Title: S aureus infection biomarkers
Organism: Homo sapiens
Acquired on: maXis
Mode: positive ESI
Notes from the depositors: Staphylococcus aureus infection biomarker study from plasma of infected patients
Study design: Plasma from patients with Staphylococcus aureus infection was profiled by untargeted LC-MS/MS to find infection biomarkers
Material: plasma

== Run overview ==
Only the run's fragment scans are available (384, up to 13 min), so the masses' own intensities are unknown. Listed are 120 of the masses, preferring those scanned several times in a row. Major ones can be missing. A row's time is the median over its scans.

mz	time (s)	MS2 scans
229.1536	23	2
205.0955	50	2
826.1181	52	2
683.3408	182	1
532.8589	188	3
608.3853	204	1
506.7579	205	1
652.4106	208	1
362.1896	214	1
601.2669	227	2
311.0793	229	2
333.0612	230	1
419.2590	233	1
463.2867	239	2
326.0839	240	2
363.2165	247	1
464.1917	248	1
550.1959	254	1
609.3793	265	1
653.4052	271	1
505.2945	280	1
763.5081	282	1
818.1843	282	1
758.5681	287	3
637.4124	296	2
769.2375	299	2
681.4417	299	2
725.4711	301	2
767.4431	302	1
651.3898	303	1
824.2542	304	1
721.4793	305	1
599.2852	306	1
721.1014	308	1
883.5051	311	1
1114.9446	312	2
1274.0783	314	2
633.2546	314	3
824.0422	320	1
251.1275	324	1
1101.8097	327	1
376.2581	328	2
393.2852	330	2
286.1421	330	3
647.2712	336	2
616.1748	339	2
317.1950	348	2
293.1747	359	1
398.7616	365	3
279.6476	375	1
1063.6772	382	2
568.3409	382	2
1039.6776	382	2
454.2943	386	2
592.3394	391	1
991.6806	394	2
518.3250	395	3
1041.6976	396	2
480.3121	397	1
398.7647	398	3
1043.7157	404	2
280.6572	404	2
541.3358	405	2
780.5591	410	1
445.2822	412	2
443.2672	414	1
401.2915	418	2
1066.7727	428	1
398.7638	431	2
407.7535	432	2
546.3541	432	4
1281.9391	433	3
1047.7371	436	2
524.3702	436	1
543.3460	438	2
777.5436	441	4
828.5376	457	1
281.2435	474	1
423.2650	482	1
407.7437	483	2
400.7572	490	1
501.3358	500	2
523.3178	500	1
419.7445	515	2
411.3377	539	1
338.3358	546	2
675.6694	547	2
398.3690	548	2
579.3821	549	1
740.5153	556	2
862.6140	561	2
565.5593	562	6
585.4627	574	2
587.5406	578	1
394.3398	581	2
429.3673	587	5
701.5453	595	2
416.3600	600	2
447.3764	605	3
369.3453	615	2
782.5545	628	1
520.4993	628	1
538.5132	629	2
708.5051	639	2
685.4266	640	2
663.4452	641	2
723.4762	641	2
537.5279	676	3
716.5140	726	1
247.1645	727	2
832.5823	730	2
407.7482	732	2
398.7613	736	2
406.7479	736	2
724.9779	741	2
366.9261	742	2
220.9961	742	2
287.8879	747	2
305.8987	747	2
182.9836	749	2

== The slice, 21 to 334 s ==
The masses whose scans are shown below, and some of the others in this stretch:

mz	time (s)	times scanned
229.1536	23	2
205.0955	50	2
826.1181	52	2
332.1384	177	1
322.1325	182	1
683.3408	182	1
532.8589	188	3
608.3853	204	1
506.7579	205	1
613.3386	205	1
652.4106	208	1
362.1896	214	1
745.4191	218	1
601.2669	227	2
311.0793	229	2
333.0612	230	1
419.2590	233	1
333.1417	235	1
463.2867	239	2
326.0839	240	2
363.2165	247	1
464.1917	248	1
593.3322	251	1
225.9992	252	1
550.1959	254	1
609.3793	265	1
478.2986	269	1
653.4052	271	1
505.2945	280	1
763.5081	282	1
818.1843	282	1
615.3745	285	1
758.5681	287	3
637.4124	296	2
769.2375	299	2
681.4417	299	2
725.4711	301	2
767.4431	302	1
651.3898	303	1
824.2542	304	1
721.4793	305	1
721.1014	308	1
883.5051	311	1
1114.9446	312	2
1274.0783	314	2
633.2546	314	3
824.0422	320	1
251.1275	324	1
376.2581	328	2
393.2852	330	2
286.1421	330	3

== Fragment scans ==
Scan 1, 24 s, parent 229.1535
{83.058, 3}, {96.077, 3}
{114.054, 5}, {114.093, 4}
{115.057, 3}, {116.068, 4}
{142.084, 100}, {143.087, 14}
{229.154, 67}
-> Tentatively Tmap, CC(C(=O)N1CCCC1C(=O)[O-])[N+](C)(C)C (C11H21N2O3, [M]+). (p = 0.68).
Peak assignments: 229.154: precursor; 142.084: C7H12NO2+ (loss of C4H9NO); 114.054: C5H8NO2+
Ranked candidates: Tmap, CC(C(=O)N1CCCC1C(=O)[O-])[N+](C)(C)C as [M]+, p=68%; C[N+](C)(C)CCC(=O)N1CCCC1C(=O)O as [M]+ (in silico), p=3%; none of these, p=29%

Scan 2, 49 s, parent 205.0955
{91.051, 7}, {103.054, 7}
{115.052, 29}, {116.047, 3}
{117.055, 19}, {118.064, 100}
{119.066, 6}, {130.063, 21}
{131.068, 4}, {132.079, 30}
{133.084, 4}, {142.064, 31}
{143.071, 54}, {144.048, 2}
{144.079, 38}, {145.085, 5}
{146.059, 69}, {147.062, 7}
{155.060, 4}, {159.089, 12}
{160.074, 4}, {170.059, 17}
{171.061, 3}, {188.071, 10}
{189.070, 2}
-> [M+H]+ of C11H12N2O2, probably Tryptophan, NC(Cc1c[nH]c2ccccc12)C(=O)O. (p = 0.72).
Peak assignments: 188.071: C11H10NO2+ (loss of NH3); 170.059: C11H8NO+ (loss of H2O + NH3); 159.089: C10H11N2+ tryptophan immonium; 146.059: C9H8NO+ (loss of C2H5NO); 144.079: C10H10N+ (loss of CH3NO2); 142.064: C10H8N+ (loss of CH5NO2); 132.079: C9H10N+ (piece *Cc1c[nH]c2ccccc12); 130.063: C9H8N+ indolylmethyl (quinolinium); 118.064: C8H8N+ (piece *c1c[nH]c2ccccc12); 115.052: C9H7+ (loss of C2H6N2O2); 103.054: C8H7+; 91.051: C2H7N2O2+
Ranked candidates for C11H12N2O2 [M+H]+: Tryptophan, NC(Cc1c[nH]c2ccccc12)C(=O)O, p=72%; none of these, p=28%

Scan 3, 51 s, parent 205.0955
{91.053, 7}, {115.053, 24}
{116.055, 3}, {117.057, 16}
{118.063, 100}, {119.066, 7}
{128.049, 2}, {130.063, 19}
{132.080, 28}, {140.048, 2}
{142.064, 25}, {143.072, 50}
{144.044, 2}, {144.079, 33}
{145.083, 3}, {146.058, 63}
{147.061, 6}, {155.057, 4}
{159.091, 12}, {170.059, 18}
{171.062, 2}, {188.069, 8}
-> [M+H]+ of C11H12N2O2, probably Tryptophan, NC(Cc1c[nH]c2ccccc12)C(=O)O. (p = 0.72).
Peak assignments: 188.069: C11H10NO2+ (loss of NH3); 170.059: C11H8NO+ (loss of H2O + NH3); 159.091: C10H11N2+ tryptophan immonium; 146.058: C9H8NO+ (loss of C2H5NO); 144.079: C10H10N+ (loss of CH3NO2); 142.064: C10H8N+ (loss of CH5NO2); 132.080: C9H10N+ (piece *Cc1c[nH]c2ccccc12); 130.063: C9H8N+ indolylmethyl (quinolinium); 118.063: C8H8N+ (piece *c1c[nH]c2ccccc12); 115.053: C9H7+ (loss of C2H6N2O2); 91.053: C7H7+
Ranked candidates for C11H12N2O2 [M+H]+: Tryptophan, NC(Cc1c[nH]c2ccccc12)C(=O)O, p=72%; none of these, p=28%

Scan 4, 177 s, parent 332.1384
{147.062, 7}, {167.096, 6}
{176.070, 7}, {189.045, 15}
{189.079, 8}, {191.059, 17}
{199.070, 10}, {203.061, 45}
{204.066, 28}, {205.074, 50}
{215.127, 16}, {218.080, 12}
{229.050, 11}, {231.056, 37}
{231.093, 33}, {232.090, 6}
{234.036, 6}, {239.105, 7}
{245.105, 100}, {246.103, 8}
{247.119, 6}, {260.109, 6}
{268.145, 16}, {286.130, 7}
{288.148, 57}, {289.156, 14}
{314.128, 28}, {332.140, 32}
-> Likely formula C17H18FN3O3 ([M+H]+, ion C17H19FN3O3+). A better scan would help confirm this. (p = 0.92).
Peak assignments: 332.140: precursor; 314.128: C17H17FN3O2+ (loss of H2O); 288.148: C16H19FN3O+ (loss of CO2); 260.109: C15H15FNO2+ (loss of C2H4N2O); 231.056: C12H8FN2O2+; 218.080: C12H12NO3+; 191.059: C10H8FN2O+; 189.079: C11H10FN2+; 189.045: C10H6FN2O+; 167.096: C9H12FN2+

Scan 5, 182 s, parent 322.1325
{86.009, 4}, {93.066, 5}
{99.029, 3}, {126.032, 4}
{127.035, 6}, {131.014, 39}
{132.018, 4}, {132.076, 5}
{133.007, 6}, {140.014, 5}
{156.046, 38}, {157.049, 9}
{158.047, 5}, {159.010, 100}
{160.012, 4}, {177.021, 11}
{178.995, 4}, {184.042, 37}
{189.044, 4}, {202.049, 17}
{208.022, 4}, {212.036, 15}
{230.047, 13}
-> Best ion formula, uncertain: C13H24NO6S+. (p = 0.70).
Peak assignments: 177.021: C6H9O4S+; 159.010: C6H7O3S+; 156.046: C7H10NOS+; 140.014: C6H6NOS+; 131.014: C5H7O2S+

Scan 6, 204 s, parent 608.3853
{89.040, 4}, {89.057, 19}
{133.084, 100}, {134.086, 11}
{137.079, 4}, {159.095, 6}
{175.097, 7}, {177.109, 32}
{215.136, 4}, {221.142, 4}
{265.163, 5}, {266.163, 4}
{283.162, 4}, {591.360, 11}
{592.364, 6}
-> [M+NH4]+ of C26H54O14, probably HO-PEG13-OH, OCCOCCOCCOCCOCCOCCOCCOCCOCCOCCOCCOCCOCCO. (p = 0.88). Likely class: Organooxygen compounds.
Peak assignments: 591.360: C26H55O14+ (loss of NH3); 265.163: C12H25O6+ (piece *CCOCCOCCOCCOCCOCCO); 177.109: C8H17O4+ (piece *CCOCCOCCOCCO); 175.097: C8H15O4+; 137.079: C5H13O4+; 133.084: C6H13O3+ (piece *CCOCCOCCO); 89.057: C4H9O2+ (piece *CCOCCO); 89.040: C7H5+
Ranked candidates for C26H54O14 [M+NH4]+: HO-PEG13-OH, OCCOCCOCCOCCOCCOCCOCCOCCOCCOCCOCCOCCOCCO, p=88%; none of these, p=12%

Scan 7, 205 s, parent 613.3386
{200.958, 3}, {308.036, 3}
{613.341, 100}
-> Elutes with scan 6, and the two masses fit one molecule, C26H54O14, as [M+NH4]+ there and [M+Na]+ here. So this ion is probably C26H54NaO14+.

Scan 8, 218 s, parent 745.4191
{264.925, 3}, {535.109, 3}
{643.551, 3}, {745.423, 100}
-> Best ion formula, uncertain: C32H66NaO17+. Another ion of the same compound would help confirm this.

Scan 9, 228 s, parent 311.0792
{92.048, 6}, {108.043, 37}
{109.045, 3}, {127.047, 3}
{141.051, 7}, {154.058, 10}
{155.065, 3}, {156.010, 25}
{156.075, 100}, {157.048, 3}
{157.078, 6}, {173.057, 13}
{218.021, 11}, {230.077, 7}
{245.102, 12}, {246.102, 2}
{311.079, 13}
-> [M+H]+ of C12H14N4O4S, probably Sulfadimethoxine, COc1cc(NS(=O)(=O)c2ccc(N)cc2)nc(OC)n1. A better scan would help confirm this. (p = 0.71).
Peak assignments: 311.079: precursor; 245.102: C12H13N4O2+ (loss of H2O2S); 156.075: C6H10N3O2+ (piece *Nc1cc(OC)nc(OC)n1); 156.010: C6H6NO2S+ (piece *S(=O)(=O)c1ccc(N)cc1); 154.058: C6H8N3O2+ (piece *Nc1cc(OC)nc(OC)n1); 108.043: C6H6NO+; 92.048: C6H6N+ (piece *c1ccc(N)cc1)
Ranked candidates for C12H14N4O4S [M+H]+: Sulfadimethoxine, COc1cc(NS(=O)(=O)c2ccc(N)cc2)nc(OC)n1, p=71%; sulphamoprine, COc1cc(OC)nc(NS(=O)(=O)c2ccc(N)cc2)n1, p=8%; Sulfadoxine, COc1ncnc(NS(=O)(=O)c2ccc(N)cc2)c1OC, p=4%; none of these, p=17%

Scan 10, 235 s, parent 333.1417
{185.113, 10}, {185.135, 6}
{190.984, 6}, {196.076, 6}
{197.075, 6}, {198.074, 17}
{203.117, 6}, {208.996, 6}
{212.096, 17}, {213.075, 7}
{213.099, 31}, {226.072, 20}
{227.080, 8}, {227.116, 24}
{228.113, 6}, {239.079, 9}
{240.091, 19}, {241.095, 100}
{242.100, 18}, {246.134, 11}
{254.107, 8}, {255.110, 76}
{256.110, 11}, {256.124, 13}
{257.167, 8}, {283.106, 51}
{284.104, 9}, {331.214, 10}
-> Likely formula C17H20N2O5 ([M+H]+, ion C17H21N2O5+). (p = 0.88).
Peak assignments: 283.106: C16H15N2O3+; 255.110: C15H15N2O2+ (loss of C2H6O3); 241.095: C14H13N2O2+ (loss of C3H8O3); 239.079: C14H11N2O2+; 227.116: C14H15N2O+; 227.080: C13H11N2O2+; 213.075: C10H13O5+; 203.117: C12H15N2O+; 198.074: C9H12NO4+; 196.076: C13H10NO+

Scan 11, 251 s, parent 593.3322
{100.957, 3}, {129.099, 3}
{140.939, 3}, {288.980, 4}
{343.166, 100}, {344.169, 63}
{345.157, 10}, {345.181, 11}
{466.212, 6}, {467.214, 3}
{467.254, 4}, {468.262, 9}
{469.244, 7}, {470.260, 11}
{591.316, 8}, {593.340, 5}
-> Tentatively Urobilinogen, CCC1=C(C)C(Cc2[nH]c(Cc3[nH]c(CC4NC(=O)C(C)=C4CC)c(C)c3CCC(=O)O)c(CCC(=O)O)c2C)NC1=O (C33H44N4O6, [M+H]+). (p = 0.57). Likely class: Tetrapyrroles and derivatives.
Peak assignments: 470.260: C26H36N3O5+; 468.262: C30H34N3O2+
Ranked candidates for C33H44N4O6 [M+H]+: Urobilinogen, CCC1=C(C)C(Cc2[nH]c(Cc3[nH]c(CC4NC(=O)C(C)=C4CC)c(C)c3CCC(=O)O)c(CCC(=O)O)c2C)NC1=O, p=57%; CCC=C(C)C(Cc1[nH]c(C=C2N=C(CC3NC(=O)C(C)=C3CC)C(C)=C2CCC(=O)O)c(CCC(=O)O)c1C)NC=O, p=4%; none of these, p=39%

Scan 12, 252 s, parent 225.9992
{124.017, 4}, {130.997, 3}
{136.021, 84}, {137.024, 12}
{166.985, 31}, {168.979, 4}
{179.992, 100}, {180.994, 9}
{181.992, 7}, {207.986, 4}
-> [M+H]+ of C9H7NO2S2, probably 2-(1,3-benzothiazol-2-ylsulfanyl)acetic acid, O=C(O)CSc1nc2ccccc2s1. (p = 0.74). Likely class: Benzothiazoles.
Peak assignments: 207.986: C9H6NOS2+ (loss of H2O); 179.992: C8H6NS2+ (loss of CH2O2); 136.021: C7H6NS+ (piece *c1nc2ccccc2s1)
Ranked candidates for C9H7NO2S2 [M+H]+: 2-(1,3-benzothiazol-2-ylsulfanyl)acetic acid, O=C(O)CSc1nc2ccccc2s1, p=74%; none of these, p=26%

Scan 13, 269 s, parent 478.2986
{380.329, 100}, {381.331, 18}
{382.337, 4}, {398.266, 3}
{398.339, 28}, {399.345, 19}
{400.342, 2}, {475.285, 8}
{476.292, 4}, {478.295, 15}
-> Best ion formula, uncertain: C27H44NO4S+. (p = 0.63).
Peak assignments: 398.339: C27H44NO+ (loss of SO3); 380.329: C27H42N+ (loss of H2O4S)

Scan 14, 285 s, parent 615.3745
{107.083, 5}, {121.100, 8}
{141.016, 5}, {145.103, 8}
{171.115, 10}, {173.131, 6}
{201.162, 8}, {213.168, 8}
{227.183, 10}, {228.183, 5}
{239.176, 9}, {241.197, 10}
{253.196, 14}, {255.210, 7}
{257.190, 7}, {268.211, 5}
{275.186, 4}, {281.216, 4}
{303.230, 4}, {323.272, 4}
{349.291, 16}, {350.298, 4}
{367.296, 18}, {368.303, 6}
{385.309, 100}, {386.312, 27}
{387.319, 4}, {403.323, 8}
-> Likely formula C32H54O11 ([M+H]+, ion C32H55O11+). (p = 0.90). Likely class: Steroids and steroid derivatives.
Peak assignments: 403.323: C26H43O3+; 387.319: C26H43O2+; 385.309: C26H41O2+; 349.291: C19H41O5+; 323.272: C24H35+; 303.230: C20H31O2+; 275.186: C14H27O5+; 257.190: C18H25O+; 255.210: C19H27+; 253.196: C19H25+; 239.176: C18H23+; 201.162: C15H21+; 173.131: C13H17+; 171.115: C13H15+; 141.016: C6H5O4+; 121.100: C9H13+; 107.083: C8H11+

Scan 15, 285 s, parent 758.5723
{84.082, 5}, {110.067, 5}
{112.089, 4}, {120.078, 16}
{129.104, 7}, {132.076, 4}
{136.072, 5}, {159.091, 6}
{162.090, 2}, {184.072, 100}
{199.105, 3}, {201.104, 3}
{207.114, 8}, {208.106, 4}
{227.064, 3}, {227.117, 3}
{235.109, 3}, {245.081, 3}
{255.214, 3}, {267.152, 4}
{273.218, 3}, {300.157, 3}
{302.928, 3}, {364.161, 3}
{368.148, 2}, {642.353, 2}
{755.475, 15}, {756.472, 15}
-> Probably PC 34:2, C42H80NO8P, as [M+H]+. (p = 0.89).
Peak assignments: 84.082: C5H10N+

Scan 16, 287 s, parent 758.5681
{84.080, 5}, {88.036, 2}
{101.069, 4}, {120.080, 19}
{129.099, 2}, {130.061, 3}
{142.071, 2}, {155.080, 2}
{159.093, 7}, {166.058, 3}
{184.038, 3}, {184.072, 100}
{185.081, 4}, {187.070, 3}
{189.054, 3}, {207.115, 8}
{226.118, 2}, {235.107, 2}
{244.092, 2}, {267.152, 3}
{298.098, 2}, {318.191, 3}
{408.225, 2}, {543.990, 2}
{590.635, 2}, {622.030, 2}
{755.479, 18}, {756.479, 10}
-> Likely formula C42H80NO8P ([M+H]+, ion C42H81NO8P+). (p = 0.80).
Peak assignments: 185.081: C9H13O4+; 120.080: C8H10N+; 84.080: C5H10N+

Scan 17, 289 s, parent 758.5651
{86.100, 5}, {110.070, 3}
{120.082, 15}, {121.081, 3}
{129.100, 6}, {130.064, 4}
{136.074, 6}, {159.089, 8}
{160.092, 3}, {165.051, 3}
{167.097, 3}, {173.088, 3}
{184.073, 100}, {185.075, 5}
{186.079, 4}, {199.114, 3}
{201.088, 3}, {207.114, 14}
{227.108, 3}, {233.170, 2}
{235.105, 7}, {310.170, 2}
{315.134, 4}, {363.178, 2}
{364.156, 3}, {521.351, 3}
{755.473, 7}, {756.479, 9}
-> Likely formula C42H80NO8P ([M+H]+, ion C42H81NO8P+). (p = 0.80).
Peak assignments: 136.074: C8H10NO+; 120.082: C8H10N+

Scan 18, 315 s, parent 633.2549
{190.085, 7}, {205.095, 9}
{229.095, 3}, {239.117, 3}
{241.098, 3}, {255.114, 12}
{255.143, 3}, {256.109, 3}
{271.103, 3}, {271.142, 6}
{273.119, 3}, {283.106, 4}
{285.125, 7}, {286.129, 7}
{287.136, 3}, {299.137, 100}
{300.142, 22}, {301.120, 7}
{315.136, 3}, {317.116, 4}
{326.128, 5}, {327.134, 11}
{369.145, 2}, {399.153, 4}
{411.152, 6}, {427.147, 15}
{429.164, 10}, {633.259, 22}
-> Best ion formula, uncertain: C33H37N4O9+. (p = 0.66).
Peak assignments: 633.259: precursor; 326.128: C21H16N3O+; 317.116: C21H17O3+; 299.137: C17H19N2O3+; 271.142: C16H19N2O2+; 205.095: C11H13N2O2+; 190.085: C11H12NO2+

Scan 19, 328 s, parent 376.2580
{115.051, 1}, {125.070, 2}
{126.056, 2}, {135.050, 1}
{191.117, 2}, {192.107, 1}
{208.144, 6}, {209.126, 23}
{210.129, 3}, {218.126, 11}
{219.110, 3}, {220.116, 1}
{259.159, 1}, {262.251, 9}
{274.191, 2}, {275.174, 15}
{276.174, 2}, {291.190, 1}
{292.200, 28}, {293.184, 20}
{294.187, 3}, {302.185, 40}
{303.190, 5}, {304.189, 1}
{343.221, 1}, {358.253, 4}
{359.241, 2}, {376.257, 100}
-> Tentatively CC(C)(C)C(=O)Nc1cc(NC(=O)C(C)(C)C)cc(NC(=O)C(C)(C)C)c1 (C21H33N3O3, [M+H]+). (p = 0.70).
Peak assignments: 376.257: precursor; 302.185: C17H24N3O2+ (loss of C4H10O); 293.184: C16H25N2O3+ (loss of C5H9N); 292.200: C16H26N3O2+ (loss of C5H8O); 275.174: C16H23N2O2+; 274.191: C16H24N3O+; 262.251: C18H32N+; 219.110: C12H15N2O2+; 218.126: C12H16N3O+; 209.126: C11H17N2O2+; 208.144: C11H18N3O+; 191.117: C11H15N2O+; 126.056: C6H8NO2+; 125.070: C6H9N2O+
Ranked candidates for C21H33N3O3 [M+H]+: CC(C)(C)C(=O)Nc1cc(NC(=O)C(C)(C)C)cc(NC(=O)C(C)(C)C)c1, p=70%; none of these, p=30%

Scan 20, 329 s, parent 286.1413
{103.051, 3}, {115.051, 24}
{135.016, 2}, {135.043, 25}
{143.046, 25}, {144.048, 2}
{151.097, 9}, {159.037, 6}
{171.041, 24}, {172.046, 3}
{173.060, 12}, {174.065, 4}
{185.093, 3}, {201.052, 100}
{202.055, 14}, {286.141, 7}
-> The ion is C17H20NO3+. A better scan would help confirm this. (p = 0.95).
Peak assignments: 286.141: precursor; 201.052: C12H9O3+ (loss of C5H11N); 173.060: C11H9O2+; 143.046: C10H7O+; 135.043: C8H7O2+

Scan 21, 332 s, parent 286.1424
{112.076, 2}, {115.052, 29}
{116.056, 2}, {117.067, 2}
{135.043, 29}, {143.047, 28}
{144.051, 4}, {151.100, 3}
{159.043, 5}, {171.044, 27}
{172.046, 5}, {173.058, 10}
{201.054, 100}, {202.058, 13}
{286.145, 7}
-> The ion is C17H20NO3+. A better scan would help confirm this. (p = 0.94).
Peak assignments: 286.145: precursor; 201.054: C12H9O3+ (loss of C5H11N); 173.058: C11H9O2+; 171.044: C11H7O2+; 159.043: C10H7O2+; 143.047: C10H7O+; 135.043: C8H7O2+; 115.052: C9H7+

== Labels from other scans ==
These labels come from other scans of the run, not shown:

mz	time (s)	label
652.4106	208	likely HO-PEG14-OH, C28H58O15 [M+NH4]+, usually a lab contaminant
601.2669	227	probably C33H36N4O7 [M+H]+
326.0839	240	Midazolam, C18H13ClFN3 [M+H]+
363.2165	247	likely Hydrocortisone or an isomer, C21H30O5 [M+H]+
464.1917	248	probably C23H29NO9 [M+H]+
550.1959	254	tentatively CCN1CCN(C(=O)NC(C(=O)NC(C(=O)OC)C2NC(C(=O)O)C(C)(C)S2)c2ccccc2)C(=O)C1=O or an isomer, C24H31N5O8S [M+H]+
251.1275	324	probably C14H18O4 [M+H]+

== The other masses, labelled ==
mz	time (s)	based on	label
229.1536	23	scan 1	tentatively Tmap, C11H21N2O3 [M]+
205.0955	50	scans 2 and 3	likely Tryptophan, C11H12N2O2 [M+H]+
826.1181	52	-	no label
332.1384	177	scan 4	probably C17H18FN3O3 [M+H]+
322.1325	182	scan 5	tentatively C13H24NO6S+
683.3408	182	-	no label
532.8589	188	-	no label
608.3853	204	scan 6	likely HO-PEG13-OH, C26H54O14 [M+NH4]+, usually a lab contaminant
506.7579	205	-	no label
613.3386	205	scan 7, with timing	probably [M+Na]+ of the molecule that gives 608.3853 (likely HO-PEG13-OH), usually a lab contaminant
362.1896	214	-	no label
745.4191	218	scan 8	tentatively C32H66NaO17+
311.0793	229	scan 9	likely Sulfadimethoxine, C12H14N4O4S [M+H]+, often an added standard
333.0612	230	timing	probably [M+Na]+ of the molecule that gives 311.0793 (likely Sulfadimethoxine), often an added standard
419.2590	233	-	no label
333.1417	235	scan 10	probably C17H20N2O5 [M+H]+
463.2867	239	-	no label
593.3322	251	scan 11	tentatively Urobilinogen, C33H44N4O6 [M+H]+
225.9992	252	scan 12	likely 2-(1,3-benzothiazol-2-ylsulfanyl)acetic acid, C9H7NO2S2 [M+H]+, usually a lab contaminant
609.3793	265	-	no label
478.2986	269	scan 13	tentatively C27H44NO4S+
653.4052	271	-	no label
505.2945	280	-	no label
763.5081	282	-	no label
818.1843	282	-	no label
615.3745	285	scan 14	probably C32H54O11 [M+H]+
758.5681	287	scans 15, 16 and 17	likely PC 34:2, C42H80NO8P [M+H]+
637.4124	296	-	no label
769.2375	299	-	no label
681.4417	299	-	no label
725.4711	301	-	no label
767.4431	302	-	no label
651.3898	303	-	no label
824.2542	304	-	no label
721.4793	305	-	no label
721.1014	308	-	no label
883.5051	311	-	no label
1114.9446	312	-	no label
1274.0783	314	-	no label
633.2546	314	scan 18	tentatively C33H37N4O9+
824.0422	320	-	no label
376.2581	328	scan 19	tentatively CC(C)(C)C(=O)Nc1cc(NC(=O)C(C)(C)C)cc(NC(=O)C(C)(C)C)c1, C21H33N3O3 [M+H]+, usually a lab contaminant
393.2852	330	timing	probably [M+NH4]+ of the molecule that gives 376.2581 (C21H33N3O3), usually a lab contaminant
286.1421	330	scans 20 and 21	probably C17H20NO3+

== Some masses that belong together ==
- At 204 s, 2 masses probably come from one molecule, likely HO-PEG13-OH (C26H54O14), usually a lab contaminant: 608.3853 [M+NH4]+ and 613.3386 [M+Na]+.
- At 229 s, 2 masses probably come from one molecule, likely Sulfadimethoxine (C12H14N4O4S), often an added standard: 311.0793 [M+H]+ and 333.0612 [M+Na]+.
- At 328 s, 2 masses probably come from one molecule, tentatively CC(C)(C)C(=O)Nc1cc(NC(=O)C(C)(C)C)cc(NC(=O)C(C)(C)C)c1 (C21H33N3O3), usually a lab contaminant: 376.2581 [M+H]+ and 393.2852 [M+NH4]+.